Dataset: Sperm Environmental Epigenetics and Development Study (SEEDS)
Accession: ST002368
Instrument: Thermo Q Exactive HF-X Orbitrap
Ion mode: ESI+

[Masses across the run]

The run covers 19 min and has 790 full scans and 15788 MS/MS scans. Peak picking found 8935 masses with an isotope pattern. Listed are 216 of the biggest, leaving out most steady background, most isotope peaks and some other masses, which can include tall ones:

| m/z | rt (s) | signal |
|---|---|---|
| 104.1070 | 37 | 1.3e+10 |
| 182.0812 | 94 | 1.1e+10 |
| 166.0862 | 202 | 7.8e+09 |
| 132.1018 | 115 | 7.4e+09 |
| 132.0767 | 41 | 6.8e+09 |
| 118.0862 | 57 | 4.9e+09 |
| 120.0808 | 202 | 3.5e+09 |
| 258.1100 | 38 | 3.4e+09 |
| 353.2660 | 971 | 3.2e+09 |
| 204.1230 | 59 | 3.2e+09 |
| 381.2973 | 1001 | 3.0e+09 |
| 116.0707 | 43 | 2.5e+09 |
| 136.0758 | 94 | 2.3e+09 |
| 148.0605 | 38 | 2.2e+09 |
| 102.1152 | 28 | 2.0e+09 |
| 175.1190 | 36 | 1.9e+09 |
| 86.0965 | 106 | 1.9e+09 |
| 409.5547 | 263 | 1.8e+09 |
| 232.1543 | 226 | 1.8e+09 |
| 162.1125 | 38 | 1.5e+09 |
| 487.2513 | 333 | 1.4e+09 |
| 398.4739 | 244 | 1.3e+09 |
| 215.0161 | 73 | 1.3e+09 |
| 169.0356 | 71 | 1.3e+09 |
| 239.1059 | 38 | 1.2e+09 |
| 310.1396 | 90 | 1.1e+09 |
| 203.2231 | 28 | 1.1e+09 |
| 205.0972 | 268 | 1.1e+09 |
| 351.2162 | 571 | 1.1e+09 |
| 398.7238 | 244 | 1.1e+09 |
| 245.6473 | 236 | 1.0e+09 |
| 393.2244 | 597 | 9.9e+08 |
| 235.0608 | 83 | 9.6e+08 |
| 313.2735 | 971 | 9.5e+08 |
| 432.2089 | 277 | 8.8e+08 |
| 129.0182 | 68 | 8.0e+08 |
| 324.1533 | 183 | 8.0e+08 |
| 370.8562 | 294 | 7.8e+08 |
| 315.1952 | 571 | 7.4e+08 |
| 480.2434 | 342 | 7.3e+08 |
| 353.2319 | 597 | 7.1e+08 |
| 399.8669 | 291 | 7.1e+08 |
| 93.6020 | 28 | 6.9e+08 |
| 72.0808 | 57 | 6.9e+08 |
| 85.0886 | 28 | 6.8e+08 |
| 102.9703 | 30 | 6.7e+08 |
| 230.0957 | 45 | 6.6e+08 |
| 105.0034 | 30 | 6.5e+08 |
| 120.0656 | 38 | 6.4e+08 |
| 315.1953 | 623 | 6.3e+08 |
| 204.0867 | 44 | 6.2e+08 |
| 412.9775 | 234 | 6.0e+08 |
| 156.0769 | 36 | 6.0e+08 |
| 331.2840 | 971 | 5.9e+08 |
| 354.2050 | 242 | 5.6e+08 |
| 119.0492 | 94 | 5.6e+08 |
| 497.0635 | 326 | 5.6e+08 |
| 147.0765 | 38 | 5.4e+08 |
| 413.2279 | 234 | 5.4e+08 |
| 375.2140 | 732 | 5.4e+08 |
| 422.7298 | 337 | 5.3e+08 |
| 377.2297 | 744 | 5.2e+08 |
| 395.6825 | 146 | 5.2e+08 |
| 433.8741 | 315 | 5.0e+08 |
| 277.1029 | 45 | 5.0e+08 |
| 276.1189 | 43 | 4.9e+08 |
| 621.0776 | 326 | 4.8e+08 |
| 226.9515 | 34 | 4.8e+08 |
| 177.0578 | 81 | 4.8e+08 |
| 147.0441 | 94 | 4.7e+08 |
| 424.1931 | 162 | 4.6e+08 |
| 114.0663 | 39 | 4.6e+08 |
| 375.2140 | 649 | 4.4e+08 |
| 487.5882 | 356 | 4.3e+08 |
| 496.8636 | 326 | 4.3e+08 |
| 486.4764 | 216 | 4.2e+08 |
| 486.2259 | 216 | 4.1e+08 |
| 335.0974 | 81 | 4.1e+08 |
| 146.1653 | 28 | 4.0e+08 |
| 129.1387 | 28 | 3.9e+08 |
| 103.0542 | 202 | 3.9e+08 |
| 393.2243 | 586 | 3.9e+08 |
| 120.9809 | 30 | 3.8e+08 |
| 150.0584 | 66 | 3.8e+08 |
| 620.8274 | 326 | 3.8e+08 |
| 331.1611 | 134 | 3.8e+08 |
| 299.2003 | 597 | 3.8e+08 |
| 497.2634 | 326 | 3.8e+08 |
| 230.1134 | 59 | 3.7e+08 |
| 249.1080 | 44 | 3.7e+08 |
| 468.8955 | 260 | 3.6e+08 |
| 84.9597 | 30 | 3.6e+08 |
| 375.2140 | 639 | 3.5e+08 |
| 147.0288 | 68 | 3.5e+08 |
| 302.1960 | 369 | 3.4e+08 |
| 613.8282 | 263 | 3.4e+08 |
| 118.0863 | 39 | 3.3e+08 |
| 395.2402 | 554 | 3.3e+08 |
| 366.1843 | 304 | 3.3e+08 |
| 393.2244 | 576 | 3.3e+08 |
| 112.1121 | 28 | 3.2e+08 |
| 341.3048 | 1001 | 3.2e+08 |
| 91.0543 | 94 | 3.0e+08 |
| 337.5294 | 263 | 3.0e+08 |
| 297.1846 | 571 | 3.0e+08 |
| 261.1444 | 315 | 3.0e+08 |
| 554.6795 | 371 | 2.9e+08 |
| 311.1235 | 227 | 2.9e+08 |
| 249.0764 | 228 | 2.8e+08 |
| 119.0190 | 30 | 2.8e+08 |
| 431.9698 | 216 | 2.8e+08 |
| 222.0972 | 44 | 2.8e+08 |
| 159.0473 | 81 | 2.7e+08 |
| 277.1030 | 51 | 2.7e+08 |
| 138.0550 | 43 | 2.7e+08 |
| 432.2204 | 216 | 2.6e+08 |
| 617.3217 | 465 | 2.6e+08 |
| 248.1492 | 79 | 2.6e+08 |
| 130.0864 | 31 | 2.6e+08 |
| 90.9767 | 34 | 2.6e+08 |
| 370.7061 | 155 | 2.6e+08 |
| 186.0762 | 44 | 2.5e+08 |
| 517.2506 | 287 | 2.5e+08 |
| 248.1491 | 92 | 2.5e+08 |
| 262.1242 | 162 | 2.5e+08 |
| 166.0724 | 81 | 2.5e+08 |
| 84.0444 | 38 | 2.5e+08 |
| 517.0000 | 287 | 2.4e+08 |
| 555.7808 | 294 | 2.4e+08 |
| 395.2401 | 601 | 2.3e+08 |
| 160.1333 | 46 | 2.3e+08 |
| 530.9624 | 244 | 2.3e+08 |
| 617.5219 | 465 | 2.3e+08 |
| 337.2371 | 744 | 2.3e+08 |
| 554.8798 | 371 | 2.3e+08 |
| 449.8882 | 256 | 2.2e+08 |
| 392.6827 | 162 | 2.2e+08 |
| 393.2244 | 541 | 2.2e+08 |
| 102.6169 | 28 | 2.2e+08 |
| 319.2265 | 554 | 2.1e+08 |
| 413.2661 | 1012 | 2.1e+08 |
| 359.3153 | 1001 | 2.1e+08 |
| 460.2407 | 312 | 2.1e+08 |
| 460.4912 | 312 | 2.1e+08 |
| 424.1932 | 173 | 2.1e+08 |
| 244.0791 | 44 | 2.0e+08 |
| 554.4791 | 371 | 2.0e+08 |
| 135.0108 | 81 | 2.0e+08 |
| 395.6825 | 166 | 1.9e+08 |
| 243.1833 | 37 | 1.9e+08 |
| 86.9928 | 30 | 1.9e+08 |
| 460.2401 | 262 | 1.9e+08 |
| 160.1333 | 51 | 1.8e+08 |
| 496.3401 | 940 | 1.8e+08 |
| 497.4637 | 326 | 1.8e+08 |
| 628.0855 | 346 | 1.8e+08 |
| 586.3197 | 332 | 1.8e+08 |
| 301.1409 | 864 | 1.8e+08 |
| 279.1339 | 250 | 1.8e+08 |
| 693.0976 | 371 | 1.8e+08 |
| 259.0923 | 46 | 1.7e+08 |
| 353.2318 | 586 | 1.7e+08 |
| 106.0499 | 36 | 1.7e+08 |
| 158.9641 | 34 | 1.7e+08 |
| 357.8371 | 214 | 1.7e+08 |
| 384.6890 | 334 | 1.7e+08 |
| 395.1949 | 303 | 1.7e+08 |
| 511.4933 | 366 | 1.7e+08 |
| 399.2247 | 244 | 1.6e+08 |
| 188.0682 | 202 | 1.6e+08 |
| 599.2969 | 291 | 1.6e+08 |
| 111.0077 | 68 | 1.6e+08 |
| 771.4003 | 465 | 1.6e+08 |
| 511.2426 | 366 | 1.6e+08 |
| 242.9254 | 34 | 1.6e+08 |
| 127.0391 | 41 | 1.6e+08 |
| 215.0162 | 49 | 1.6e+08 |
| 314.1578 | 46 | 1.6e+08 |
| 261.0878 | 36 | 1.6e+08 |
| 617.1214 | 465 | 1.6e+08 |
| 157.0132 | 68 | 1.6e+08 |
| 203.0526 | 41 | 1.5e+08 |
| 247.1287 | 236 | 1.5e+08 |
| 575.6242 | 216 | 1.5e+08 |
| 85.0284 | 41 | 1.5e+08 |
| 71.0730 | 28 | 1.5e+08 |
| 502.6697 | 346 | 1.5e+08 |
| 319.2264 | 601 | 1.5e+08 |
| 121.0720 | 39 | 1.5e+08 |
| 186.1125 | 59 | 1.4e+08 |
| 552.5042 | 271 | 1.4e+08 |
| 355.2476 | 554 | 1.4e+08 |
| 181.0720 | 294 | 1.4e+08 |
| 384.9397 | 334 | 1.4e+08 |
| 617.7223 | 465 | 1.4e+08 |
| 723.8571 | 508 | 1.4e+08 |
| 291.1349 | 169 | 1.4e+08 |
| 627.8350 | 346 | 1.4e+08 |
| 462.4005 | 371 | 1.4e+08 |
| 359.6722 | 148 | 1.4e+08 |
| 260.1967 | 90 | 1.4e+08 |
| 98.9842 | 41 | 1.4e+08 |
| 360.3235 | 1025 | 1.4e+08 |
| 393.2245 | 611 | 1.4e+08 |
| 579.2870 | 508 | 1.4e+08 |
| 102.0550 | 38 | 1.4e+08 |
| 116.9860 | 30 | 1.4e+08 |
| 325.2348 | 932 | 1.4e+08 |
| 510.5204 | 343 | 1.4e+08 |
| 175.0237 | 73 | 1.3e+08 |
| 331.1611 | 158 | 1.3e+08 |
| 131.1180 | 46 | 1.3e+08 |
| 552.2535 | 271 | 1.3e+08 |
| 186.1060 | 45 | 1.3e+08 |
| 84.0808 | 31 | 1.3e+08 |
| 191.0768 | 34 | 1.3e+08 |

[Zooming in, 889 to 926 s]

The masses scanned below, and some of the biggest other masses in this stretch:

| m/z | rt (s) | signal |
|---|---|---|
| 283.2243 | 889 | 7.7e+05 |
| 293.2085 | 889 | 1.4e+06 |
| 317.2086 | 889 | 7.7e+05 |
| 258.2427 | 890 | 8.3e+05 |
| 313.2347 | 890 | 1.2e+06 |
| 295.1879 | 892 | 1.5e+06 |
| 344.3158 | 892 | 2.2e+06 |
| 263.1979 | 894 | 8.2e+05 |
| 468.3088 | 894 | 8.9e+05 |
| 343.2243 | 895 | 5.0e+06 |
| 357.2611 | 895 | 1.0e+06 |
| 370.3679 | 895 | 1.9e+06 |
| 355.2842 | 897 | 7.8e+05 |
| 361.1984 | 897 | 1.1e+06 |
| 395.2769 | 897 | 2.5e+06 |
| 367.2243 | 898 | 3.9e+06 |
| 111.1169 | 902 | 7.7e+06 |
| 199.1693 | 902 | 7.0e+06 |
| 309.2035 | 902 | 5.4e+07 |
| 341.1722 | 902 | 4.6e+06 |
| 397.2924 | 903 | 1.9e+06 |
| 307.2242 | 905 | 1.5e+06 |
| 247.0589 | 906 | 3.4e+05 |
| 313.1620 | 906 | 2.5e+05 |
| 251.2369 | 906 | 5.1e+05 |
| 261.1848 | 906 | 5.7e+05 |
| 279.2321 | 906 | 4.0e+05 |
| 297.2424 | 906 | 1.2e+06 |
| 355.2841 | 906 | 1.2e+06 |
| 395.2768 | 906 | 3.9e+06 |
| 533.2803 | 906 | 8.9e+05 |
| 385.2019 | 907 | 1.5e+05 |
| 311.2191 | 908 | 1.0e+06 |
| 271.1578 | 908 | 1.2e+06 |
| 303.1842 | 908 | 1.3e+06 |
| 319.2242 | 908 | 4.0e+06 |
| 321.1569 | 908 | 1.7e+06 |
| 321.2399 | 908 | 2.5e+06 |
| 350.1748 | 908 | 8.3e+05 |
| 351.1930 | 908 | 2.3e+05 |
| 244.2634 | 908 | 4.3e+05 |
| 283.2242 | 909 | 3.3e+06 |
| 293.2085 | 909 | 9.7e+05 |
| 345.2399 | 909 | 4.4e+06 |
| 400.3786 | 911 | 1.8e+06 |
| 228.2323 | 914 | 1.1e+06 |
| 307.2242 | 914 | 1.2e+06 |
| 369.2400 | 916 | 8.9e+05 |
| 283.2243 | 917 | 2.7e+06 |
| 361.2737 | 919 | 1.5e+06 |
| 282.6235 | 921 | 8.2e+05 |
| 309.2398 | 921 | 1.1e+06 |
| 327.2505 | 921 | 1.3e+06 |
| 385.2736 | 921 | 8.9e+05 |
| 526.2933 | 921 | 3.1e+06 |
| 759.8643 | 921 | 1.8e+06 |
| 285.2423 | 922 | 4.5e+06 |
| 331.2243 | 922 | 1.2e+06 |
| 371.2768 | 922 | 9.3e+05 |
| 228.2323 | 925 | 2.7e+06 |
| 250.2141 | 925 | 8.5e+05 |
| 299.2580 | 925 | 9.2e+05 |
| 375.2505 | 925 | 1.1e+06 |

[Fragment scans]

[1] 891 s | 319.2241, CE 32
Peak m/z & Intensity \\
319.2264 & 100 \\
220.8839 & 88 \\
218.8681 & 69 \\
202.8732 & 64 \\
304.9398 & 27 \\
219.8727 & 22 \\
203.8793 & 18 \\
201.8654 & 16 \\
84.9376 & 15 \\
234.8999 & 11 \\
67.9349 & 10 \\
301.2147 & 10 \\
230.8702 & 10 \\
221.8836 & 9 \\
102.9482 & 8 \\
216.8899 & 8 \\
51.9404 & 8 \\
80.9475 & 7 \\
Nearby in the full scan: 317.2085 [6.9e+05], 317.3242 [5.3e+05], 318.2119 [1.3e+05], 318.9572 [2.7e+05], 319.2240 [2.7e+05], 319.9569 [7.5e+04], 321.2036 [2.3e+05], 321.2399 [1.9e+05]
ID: Ion formula probably C18H32NaO3+. This ion alone may not settle the call. Much of the strong signal is not assigned to this ion. The spectrum may be mixed.

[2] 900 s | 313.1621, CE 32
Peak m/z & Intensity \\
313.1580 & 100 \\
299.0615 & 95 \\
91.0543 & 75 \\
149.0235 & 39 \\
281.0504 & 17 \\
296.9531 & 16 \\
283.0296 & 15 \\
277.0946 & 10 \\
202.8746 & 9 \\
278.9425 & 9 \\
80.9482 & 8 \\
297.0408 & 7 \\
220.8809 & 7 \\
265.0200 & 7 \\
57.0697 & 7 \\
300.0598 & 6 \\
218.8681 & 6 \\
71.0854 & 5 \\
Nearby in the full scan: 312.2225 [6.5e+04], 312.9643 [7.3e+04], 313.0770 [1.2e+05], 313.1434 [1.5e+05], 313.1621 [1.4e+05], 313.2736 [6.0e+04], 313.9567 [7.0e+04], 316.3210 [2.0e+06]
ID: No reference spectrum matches. Formula: undetermined. By mass alone: 91.0543 C7H7+, 71.0854 C5H11+, 57.0697 C4H9+. Often a marker: 91.0543 (benzyl or tropylium); isomers are possible. The spectrum may be mixed.

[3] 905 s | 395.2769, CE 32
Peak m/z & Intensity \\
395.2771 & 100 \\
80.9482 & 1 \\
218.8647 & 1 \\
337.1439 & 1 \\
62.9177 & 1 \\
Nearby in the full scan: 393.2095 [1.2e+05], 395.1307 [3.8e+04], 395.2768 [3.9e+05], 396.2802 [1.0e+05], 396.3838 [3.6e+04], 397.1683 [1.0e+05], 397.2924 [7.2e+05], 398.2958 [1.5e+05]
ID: Ion formula probably C21H40NaO5+. This ion alone may not settle the call.

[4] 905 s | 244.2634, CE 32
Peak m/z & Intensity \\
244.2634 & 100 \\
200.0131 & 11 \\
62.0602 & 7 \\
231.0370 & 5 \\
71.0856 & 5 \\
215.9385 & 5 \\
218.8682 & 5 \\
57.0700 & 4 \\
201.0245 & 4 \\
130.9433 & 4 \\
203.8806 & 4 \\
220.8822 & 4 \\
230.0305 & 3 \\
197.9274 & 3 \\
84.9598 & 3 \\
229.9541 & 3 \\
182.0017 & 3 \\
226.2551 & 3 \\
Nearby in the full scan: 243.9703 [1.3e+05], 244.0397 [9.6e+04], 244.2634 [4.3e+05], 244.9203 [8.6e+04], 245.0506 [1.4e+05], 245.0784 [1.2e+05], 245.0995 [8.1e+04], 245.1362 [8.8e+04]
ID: Likely formula C15H33NO ([M+H]+, ion C15H34NO+).

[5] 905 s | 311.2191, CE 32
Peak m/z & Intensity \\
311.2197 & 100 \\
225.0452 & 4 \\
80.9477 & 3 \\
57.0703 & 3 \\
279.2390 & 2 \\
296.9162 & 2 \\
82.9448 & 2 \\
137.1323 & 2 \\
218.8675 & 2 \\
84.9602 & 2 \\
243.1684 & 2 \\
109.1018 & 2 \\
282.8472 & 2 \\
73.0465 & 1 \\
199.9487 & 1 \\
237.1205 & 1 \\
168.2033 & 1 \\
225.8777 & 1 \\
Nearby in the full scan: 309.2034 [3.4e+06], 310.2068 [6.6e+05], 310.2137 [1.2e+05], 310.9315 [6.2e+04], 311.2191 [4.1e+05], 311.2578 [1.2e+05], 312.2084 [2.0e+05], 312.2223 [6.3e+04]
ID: Ion formula probably C16H32NaO4+. A better scan would help confirm this.

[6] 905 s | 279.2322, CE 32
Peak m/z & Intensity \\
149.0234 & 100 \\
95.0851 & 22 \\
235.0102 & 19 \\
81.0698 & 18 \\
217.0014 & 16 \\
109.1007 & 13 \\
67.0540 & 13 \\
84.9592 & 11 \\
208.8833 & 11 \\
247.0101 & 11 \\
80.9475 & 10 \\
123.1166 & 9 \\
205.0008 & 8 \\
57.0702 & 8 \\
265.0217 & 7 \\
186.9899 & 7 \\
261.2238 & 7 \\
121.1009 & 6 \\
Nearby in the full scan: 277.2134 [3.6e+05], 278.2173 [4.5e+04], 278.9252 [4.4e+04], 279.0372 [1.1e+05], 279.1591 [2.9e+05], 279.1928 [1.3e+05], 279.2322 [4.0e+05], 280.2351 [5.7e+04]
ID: Ion formula probably C18H31O2+. Much of the strong signal is not assigned to this ion. The spectrum may be mixed.

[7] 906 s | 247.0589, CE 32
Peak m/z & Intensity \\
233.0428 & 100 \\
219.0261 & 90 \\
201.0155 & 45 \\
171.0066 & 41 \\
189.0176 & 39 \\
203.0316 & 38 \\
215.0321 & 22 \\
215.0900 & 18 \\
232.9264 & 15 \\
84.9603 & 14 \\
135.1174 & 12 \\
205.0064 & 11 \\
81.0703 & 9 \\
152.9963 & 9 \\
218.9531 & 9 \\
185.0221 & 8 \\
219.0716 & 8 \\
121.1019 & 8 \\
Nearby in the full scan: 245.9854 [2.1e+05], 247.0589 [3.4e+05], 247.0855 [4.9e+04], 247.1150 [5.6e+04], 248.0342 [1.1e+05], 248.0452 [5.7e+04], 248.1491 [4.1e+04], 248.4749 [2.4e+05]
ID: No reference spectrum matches. Formula: undetermined. Precursor loses CH4O to 215.0321. By mass alone: 81.0703 C6H9+.

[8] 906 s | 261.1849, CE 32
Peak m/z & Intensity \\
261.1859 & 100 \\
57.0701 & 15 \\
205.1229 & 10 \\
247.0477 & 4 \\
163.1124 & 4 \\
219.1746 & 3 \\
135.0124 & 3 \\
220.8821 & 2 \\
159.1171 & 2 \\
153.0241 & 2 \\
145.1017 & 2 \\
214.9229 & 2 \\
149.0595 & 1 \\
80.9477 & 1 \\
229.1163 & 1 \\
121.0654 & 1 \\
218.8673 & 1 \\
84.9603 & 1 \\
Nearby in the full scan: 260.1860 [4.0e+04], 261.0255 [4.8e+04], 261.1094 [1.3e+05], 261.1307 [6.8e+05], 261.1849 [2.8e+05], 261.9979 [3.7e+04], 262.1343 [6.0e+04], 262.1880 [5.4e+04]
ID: Likely formula C17H24O2 ([M+H]+, ion C17H25O2+). The spectrum may be mixed.
Annotated peaks:
- 261.1859 C17H25O2+ precursor
- 219.1746 C15H23O+
- 205.1229 C13H17O2+
- 163.1124 C11H15O+
- 159.1171 C12H15+
- 149.0595 C9H9O2+
- 145.1017 C11H13+
- 121.0654 C8H9O+
- 57.0701 C4H9+

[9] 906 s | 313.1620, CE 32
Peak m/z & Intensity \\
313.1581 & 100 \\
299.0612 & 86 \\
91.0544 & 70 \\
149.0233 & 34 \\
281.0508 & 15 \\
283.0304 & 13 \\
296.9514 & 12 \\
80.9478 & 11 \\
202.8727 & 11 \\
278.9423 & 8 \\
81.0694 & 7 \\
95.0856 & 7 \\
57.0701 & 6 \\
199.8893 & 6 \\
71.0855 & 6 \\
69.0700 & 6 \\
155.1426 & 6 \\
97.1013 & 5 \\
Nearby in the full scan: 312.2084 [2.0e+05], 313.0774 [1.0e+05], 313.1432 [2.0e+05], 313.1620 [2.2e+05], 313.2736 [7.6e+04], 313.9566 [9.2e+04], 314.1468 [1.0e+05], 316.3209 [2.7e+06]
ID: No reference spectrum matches. Formula: undetermined. By mass alone: 97.1013 C7H13+, 95.0856 C7H11+, 91.0544 C7H7+, 81.0694 C6H9+, 71.0855 C5H11+, 69.0700 C5H9+, 57.0701 C4H9+. Often a marker: 91.0544 (benzyl or tropylium); isomers are possible. The spectrum may be mixed.

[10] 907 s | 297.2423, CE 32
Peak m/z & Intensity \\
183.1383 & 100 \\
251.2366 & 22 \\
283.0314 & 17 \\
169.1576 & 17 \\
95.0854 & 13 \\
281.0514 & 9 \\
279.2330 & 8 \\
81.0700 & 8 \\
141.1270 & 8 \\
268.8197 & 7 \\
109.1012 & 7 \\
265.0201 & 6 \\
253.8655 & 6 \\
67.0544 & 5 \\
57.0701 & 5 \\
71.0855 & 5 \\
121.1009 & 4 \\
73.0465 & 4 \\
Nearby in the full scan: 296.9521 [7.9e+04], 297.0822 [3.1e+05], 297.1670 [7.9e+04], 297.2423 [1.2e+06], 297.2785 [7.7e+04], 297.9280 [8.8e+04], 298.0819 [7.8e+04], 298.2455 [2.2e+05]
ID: Composition C18H33O3+; not identified further.
Annotated peaks:
- 279.2330 C18H31O2+
- 251.2366 C17H31O+
- 183.1383 C11H19O2+
- 141.1270 C9H17O+
- 121.1009 C9H13+
- 109.1012 C8H13+
- 95.0854 C7H11+
- 81.0700 C6H9+
- 71.0855 C5H11+
- 67.0544 C5H7+
- 57.0701 C4H9+

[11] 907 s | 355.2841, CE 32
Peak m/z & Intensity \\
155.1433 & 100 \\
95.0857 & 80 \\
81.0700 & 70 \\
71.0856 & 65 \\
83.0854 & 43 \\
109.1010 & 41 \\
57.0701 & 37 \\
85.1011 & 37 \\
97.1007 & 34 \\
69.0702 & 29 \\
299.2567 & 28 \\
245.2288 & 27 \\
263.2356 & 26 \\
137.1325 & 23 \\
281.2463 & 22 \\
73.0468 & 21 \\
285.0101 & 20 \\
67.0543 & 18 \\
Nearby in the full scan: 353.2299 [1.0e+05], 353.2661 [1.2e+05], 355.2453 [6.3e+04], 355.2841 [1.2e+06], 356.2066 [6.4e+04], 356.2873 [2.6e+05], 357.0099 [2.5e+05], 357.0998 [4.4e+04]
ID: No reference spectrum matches. Formula candidates: C21H39O4+ 0.83. Top candidate: [M+H]+ of C21H38O4. If C21H39O4+: assigned ions: 155.1433 C10H19O+, 137.1325 C10H17+, 109.1010 C8H13+, 97.1007 C7H13+, 95.0857 C7H11+, 85.1011 C6H13+, 83.0854 C6H11+, 81.0700 C6H9+, 71.0856 C5H11+, 69.0702 C5H9+, 67.0543 C5H7+, 57.0701 C4H9+.

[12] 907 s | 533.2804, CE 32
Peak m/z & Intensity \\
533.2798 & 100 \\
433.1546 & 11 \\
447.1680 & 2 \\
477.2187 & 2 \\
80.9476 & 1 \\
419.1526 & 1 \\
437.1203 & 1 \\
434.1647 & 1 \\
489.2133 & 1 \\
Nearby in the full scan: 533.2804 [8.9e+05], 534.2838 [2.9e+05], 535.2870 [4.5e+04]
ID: Likely formula C35H36N2O3 ([M+H]+, ion C35H37N2O3+). Class: Benzopyrans.
Annotated peaks:
- 533.2798 C35H37N2O3+ precursor
- 477.2187 C31H29N2O3+
- 433.1546 C28H21N2O3+

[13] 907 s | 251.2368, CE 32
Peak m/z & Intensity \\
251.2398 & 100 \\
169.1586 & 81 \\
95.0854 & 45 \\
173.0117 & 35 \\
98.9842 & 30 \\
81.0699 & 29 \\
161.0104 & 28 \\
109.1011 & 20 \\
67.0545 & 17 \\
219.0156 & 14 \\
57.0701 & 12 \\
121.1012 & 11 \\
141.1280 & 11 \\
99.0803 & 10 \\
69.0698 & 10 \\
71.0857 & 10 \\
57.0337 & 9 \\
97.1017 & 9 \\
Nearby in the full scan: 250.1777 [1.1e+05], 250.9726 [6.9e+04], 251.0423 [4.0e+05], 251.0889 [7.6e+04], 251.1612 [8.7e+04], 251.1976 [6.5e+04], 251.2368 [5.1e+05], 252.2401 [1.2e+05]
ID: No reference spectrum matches. Formula: undetermined. By mass alone: 169.1586 C11H21O+, 141.1280 C9H17O+, 121.1012 C9H13+, 109.1011 C8H13+, 99.0803 C6H11O+, 97.1017 C7H13+, 95.0854 C7H11+, 81.0699 C6H9+, 71.0857 C5H11+, 69.0698 C5H9+, 67.0545 C5H7+, 57.0701 C4H9+, 57.0337 C3H5O+. The spectrum may be mixed.

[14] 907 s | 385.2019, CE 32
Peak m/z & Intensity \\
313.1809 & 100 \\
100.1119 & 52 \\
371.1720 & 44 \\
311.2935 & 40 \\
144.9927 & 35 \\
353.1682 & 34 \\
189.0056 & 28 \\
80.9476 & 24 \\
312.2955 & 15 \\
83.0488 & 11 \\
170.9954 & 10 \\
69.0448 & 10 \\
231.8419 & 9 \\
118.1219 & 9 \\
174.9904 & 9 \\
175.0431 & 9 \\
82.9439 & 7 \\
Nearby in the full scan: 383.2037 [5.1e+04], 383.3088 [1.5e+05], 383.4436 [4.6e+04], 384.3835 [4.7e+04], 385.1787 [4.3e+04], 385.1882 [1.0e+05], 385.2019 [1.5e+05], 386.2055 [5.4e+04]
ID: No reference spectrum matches. Formula: undetermined. By mass alone: 100.1119 C6H14N+, 83.0488 C5H7O+, 69.0448 C3H5N2+.

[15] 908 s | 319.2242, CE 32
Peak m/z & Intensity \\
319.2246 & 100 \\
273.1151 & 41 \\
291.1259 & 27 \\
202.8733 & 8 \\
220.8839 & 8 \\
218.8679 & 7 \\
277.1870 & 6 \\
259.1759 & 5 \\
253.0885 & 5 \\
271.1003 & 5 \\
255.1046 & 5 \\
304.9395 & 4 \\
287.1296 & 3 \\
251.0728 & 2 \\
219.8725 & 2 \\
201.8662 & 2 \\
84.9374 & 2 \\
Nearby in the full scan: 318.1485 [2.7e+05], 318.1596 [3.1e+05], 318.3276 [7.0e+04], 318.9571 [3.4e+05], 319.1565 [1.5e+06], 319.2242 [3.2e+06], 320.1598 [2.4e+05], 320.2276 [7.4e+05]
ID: Composition C18H32NaO3+; not identified further. This ion alone may not settle the call.

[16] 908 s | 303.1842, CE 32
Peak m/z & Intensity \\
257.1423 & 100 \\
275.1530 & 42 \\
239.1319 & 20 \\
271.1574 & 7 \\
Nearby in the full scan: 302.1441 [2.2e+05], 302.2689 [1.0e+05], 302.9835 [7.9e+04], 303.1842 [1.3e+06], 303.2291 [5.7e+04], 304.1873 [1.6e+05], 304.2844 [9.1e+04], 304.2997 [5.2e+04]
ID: Likely metal adduct ion.

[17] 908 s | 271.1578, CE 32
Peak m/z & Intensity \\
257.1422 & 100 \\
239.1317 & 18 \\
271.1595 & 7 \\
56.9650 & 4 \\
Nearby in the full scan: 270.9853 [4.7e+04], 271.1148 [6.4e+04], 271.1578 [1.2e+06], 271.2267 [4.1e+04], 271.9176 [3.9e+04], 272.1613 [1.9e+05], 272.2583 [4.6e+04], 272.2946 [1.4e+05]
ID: Probably not a sample metabolite as such: calcium adduct ion, CaC13H27O3+.

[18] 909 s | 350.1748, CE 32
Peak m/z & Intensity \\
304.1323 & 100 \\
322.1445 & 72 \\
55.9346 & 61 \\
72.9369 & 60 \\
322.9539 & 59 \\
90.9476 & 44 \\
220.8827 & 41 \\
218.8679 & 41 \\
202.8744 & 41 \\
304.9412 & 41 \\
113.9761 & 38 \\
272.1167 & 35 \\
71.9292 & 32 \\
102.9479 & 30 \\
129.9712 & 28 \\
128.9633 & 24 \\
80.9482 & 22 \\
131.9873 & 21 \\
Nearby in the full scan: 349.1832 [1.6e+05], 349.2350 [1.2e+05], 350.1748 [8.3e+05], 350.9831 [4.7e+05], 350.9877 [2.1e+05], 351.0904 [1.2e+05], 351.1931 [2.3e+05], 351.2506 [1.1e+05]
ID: Probably not a sample metabolite as such: iron adduct ion, FeC15H34O5+.

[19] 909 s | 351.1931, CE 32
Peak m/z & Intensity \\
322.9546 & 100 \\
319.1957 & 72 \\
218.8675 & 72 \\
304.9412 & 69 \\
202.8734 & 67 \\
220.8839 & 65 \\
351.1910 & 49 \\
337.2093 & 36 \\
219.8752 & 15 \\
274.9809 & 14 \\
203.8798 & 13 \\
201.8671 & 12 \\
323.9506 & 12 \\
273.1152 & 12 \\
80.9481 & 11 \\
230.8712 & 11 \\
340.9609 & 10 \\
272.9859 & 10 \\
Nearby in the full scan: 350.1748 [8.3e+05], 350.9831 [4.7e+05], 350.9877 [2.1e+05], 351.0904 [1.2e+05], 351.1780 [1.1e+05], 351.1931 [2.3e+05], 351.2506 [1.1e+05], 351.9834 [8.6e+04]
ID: Ion formula probably C21H28NaO3+. This ion alone may not settle the call. Much of the strong signal is not assigned to this ion. The spectrum may be mixed.

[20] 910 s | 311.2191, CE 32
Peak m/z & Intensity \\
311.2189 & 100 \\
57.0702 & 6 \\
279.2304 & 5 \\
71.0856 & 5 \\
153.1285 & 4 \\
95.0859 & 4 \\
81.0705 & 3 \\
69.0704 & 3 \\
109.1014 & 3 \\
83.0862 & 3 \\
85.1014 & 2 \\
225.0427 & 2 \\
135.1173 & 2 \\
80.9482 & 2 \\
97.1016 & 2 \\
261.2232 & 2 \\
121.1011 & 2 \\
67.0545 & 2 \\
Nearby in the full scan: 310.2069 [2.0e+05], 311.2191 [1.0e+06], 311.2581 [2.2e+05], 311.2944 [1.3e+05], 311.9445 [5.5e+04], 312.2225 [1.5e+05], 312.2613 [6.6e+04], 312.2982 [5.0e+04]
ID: Ion formula probably C16H32NaO4+. A better scan would help confirm this.
Annotated peaks:
- 311.2189 C16H32NaO4+ precursor
- 135.1173 C10H15+
- 121.1011 C9H13+
- 109.1014 C8H13+
- 97.1016 C7H13+
- 95.0859 C7H11+
- 85.1014 C6H13+
- 83.0862 C6H11+
- 81.0705 C6H9+
- 71.0856 C5H11+
- 69.0704 C5H9+
- 67.0545 C5H7+
- 57.0702 C4H9+

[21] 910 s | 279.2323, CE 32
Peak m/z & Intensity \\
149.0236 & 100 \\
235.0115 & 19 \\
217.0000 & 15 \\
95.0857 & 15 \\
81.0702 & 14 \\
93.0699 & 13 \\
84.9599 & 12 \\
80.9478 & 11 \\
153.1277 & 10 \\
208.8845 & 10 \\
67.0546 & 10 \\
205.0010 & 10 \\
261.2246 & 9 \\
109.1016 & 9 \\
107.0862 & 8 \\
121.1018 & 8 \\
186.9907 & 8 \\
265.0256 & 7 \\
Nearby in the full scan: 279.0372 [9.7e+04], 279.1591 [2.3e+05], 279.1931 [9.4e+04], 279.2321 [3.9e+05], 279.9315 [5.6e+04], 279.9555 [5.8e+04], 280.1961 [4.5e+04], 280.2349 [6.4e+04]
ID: Ion formula probably C18H31O2+. Much of the strong signal is not assigned to this ion. The spectrum may be mixed.

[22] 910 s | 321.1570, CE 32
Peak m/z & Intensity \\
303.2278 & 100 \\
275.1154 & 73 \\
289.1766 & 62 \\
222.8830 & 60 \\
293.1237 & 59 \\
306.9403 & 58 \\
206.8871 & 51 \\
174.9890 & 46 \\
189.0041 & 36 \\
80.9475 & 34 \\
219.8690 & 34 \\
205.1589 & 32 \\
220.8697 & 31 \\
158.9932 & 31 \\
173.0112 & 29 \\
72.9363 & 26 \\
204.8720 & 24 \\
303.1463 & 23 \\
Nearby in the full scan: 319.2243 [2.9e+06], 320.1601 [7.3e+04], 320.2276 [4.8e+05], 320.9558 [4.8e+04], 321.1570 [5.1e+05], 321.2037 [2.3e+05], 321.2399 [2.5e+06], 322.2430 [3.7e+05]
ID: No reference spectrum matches. Formula: undetermined. Precursor loses C2H6O to 275.1154. The spectrum may be mixed.

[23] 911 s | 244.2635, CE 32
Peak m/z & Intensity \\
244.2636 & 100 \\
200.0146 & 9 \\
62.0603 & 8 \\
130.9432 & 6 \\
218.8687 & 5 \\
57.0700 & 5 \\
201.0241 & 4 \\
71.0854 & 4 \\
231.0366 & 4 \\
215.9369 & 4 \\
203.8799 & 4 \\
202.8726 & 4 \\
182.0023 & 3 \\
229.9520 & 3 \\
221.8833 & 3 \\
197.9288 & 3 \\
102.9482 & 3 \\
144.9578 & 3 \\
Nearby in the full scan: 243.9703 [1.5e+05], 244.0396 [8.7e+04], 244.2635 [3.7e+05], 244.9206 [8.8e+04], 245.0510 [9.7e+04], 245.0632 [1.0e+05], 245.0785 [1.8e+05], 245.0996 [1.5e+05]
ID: Likely formula C15H33NO ([M+H]+, ion C15H34NO+).

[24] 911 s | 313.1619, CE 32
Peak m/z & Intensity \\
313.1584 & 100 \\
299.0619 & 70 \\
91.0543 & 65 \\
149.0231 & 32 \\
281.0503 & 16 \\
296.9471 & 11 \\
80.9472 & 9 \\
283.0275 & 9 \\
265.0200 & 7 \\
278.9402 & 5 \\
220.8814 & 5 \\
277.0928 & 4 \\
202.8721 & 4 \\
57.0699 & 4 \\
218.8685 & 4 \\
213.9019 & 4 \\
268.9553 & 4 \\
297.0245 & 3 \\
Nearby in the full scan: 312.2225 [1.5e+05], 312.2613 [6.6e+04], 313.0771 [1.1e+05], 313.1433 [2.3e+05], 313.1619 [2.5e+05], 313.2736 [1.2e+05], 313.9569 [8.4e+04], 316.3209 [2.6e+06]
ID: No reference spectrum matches. Formula: undetermined. By mass alone: 91.0543 C7H7+, 57.0699 C4H9+. Often a marker: 91.0543 (benzyl or tropylium); isomers are possible. The spectrum may be mixed.

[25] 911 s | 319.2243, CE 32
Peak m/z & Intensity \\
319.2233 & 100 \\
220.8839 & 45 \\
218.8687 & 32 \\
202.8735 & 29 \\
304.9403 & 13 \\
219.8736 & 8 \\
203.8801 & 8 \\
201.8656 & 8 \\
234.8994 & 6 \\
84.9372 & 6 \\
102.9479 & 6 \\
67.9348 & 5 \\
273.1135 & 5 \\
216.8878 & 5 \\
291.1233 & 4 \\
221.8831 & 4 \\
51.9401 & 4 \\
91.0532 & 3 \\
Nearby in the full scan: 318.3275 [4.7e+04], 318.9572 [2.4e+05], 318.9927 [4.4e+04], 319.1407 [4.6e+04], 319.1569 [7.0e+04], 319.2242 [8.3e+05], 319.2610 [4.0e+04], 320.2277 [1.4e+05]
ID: Ion formula probably C18H32NaO3+. This ion alone may not settle the call. Much of the strong signal is not assigned to this ion.

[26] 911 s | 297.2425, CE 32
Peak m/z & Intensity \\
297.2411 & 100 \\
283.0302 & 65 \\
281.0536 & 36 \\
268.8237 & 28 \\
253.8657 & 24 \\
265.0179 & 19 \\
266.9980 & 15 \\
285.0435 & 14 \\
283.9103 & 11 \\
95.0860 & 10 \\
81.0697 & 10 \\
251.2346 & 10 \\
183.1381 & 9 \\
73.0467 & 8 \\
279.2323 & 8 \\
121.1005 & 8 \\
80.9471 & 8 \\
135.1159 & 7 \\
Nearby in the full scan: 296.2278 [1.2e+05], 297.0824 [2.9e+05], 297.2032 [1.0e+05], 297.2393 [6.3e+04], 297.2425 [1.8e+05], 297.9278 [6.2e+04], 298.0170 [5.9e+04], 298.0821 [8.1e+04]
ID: Ion formula probably C18H33O3+. Much of the strong signal is not assigned to this ion. The spectrum may be mixed.

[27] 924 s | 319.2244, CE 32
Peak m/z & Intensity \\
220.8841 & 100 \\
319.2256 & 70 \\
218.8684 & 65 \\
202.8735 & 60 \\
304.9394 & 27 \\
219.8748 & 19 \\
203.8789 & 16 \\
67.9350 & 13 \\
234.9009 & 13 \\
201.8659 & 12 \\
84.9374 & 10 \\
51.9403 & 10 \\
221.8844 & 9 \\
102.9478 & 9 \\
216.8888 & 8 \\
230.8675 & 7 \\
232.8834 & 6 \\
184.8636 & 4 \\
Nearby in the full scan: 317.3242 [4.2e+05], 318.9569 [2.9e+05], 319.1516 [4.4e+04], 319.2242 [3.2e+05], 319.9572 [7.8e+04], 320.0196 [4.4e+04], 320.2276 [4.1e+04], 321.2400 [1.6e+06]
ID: Ion formula probably C18H32NaO3+. This ion alone may not settle the call. Much of the strong signal is not assigned to this ion. The spectrum may be mixed.

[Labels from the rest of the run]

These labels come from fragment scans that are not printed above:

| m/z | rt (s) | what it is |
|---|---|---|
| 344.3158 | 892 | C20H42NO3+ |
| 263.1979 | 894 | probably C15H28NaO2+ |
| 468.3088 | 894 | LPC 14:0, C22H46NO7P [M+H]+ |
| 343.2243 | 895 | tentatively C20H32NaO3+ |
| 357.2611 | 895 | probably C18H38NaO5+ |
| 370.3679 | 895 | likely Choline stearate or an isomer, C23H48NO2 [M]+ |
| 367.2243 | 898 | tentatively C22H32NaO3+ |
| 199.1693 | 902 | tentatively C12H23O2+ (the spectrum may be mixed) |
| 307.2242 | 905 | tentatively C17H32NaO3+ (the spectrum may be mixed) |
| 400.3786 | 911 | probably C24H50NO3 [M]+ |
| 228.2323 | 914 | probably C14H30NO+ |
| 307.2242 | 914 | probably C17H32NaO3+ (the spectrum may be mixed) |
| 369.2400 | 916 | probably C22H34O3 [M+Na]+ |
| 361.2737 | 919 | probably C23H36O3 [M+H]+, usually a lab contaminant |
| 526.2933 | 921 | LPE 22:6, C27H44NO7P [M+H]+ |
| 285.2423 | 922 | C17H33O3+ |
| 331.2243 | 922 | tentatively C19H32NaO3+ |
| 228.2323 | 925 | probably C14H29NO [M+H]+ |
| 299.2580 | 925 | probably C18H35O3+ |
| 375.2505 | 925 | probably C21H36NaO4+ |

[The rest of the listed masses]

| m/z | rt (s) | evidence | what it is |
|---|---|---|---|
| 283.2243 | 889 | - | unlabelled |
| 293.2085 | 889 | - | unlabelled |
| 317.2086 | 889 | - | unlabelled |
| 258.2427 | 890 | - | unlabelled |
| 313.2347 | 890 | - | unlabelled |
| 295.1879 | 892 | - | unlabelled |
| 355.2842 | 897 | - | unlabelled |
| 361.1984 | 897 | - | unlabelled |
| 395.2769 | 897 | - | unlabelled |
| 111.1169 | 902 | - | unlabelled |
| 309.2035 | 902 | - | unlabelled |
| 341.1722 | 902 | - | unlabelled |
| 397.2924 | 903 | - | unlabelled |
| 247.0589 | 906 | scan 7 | unlabelled |
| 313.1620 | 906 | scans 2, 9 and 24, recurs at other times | unlabelled (perhaps background, or a peak's tail) |
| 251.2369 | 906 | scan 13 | unlabelled |
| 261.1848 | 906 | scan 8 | probably C17H24O2 [M+H]+ (the spectrum may be mixed) |
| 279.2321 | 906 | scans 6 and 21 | tentatively C18H31O2+ (the spectrum may be mixed) |
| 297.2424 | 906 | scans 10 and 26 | C18H33O3+ |
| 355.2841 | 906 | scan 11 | unlabelled |
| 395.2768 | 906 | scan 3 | tentatively C21H40NaO5+ |
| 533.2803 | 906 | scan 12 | probably C35H36N2O3 [M+H]+ |
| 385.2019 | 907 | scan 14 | unlabelled |
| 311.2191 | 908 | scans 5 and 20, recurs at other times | tentatively C16H32NaO4+ (perhaps background, or a peak's tail) |
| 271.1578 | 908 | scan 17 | probably a calcium adduct ion |
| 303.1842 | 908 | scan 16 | probably a metal adduct ion |
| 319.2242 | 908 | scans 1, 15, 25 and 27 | tentatively C18H32NaO3+ (the spectrum may be mixed) |
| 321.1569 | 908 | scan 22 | unlabelled |
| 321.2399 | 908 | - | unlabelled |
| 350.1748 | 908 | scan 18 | probably an iron adduct ion |
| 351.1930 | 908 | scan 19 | tentatively C21H28NaO3+ (the spectrum may be mixed) |
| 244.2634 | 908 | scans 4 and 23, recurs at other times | probably C15H33NO [M+H]+ (perhaps background, or a peak's tail) |
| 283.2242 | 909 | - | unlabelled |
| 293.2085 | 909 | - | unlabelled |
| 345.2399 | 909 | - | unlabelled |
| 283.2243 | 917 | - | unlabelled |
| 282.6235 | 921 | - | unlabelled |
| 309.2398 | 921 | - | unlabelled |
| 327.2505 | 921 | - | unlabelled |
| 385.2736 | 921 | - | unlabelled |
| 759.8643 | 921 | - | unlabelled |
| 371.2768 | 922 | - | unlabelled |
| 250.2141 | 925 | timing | probably [M+Na]+ of the molecule that gives 228.2323 (C14H29NO) |

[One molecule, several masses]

- At 925 s, 2 masses probably come from one molecule, C14H29NO: 228.2323 [M+H]+ and 250.2141 [M+Na]+.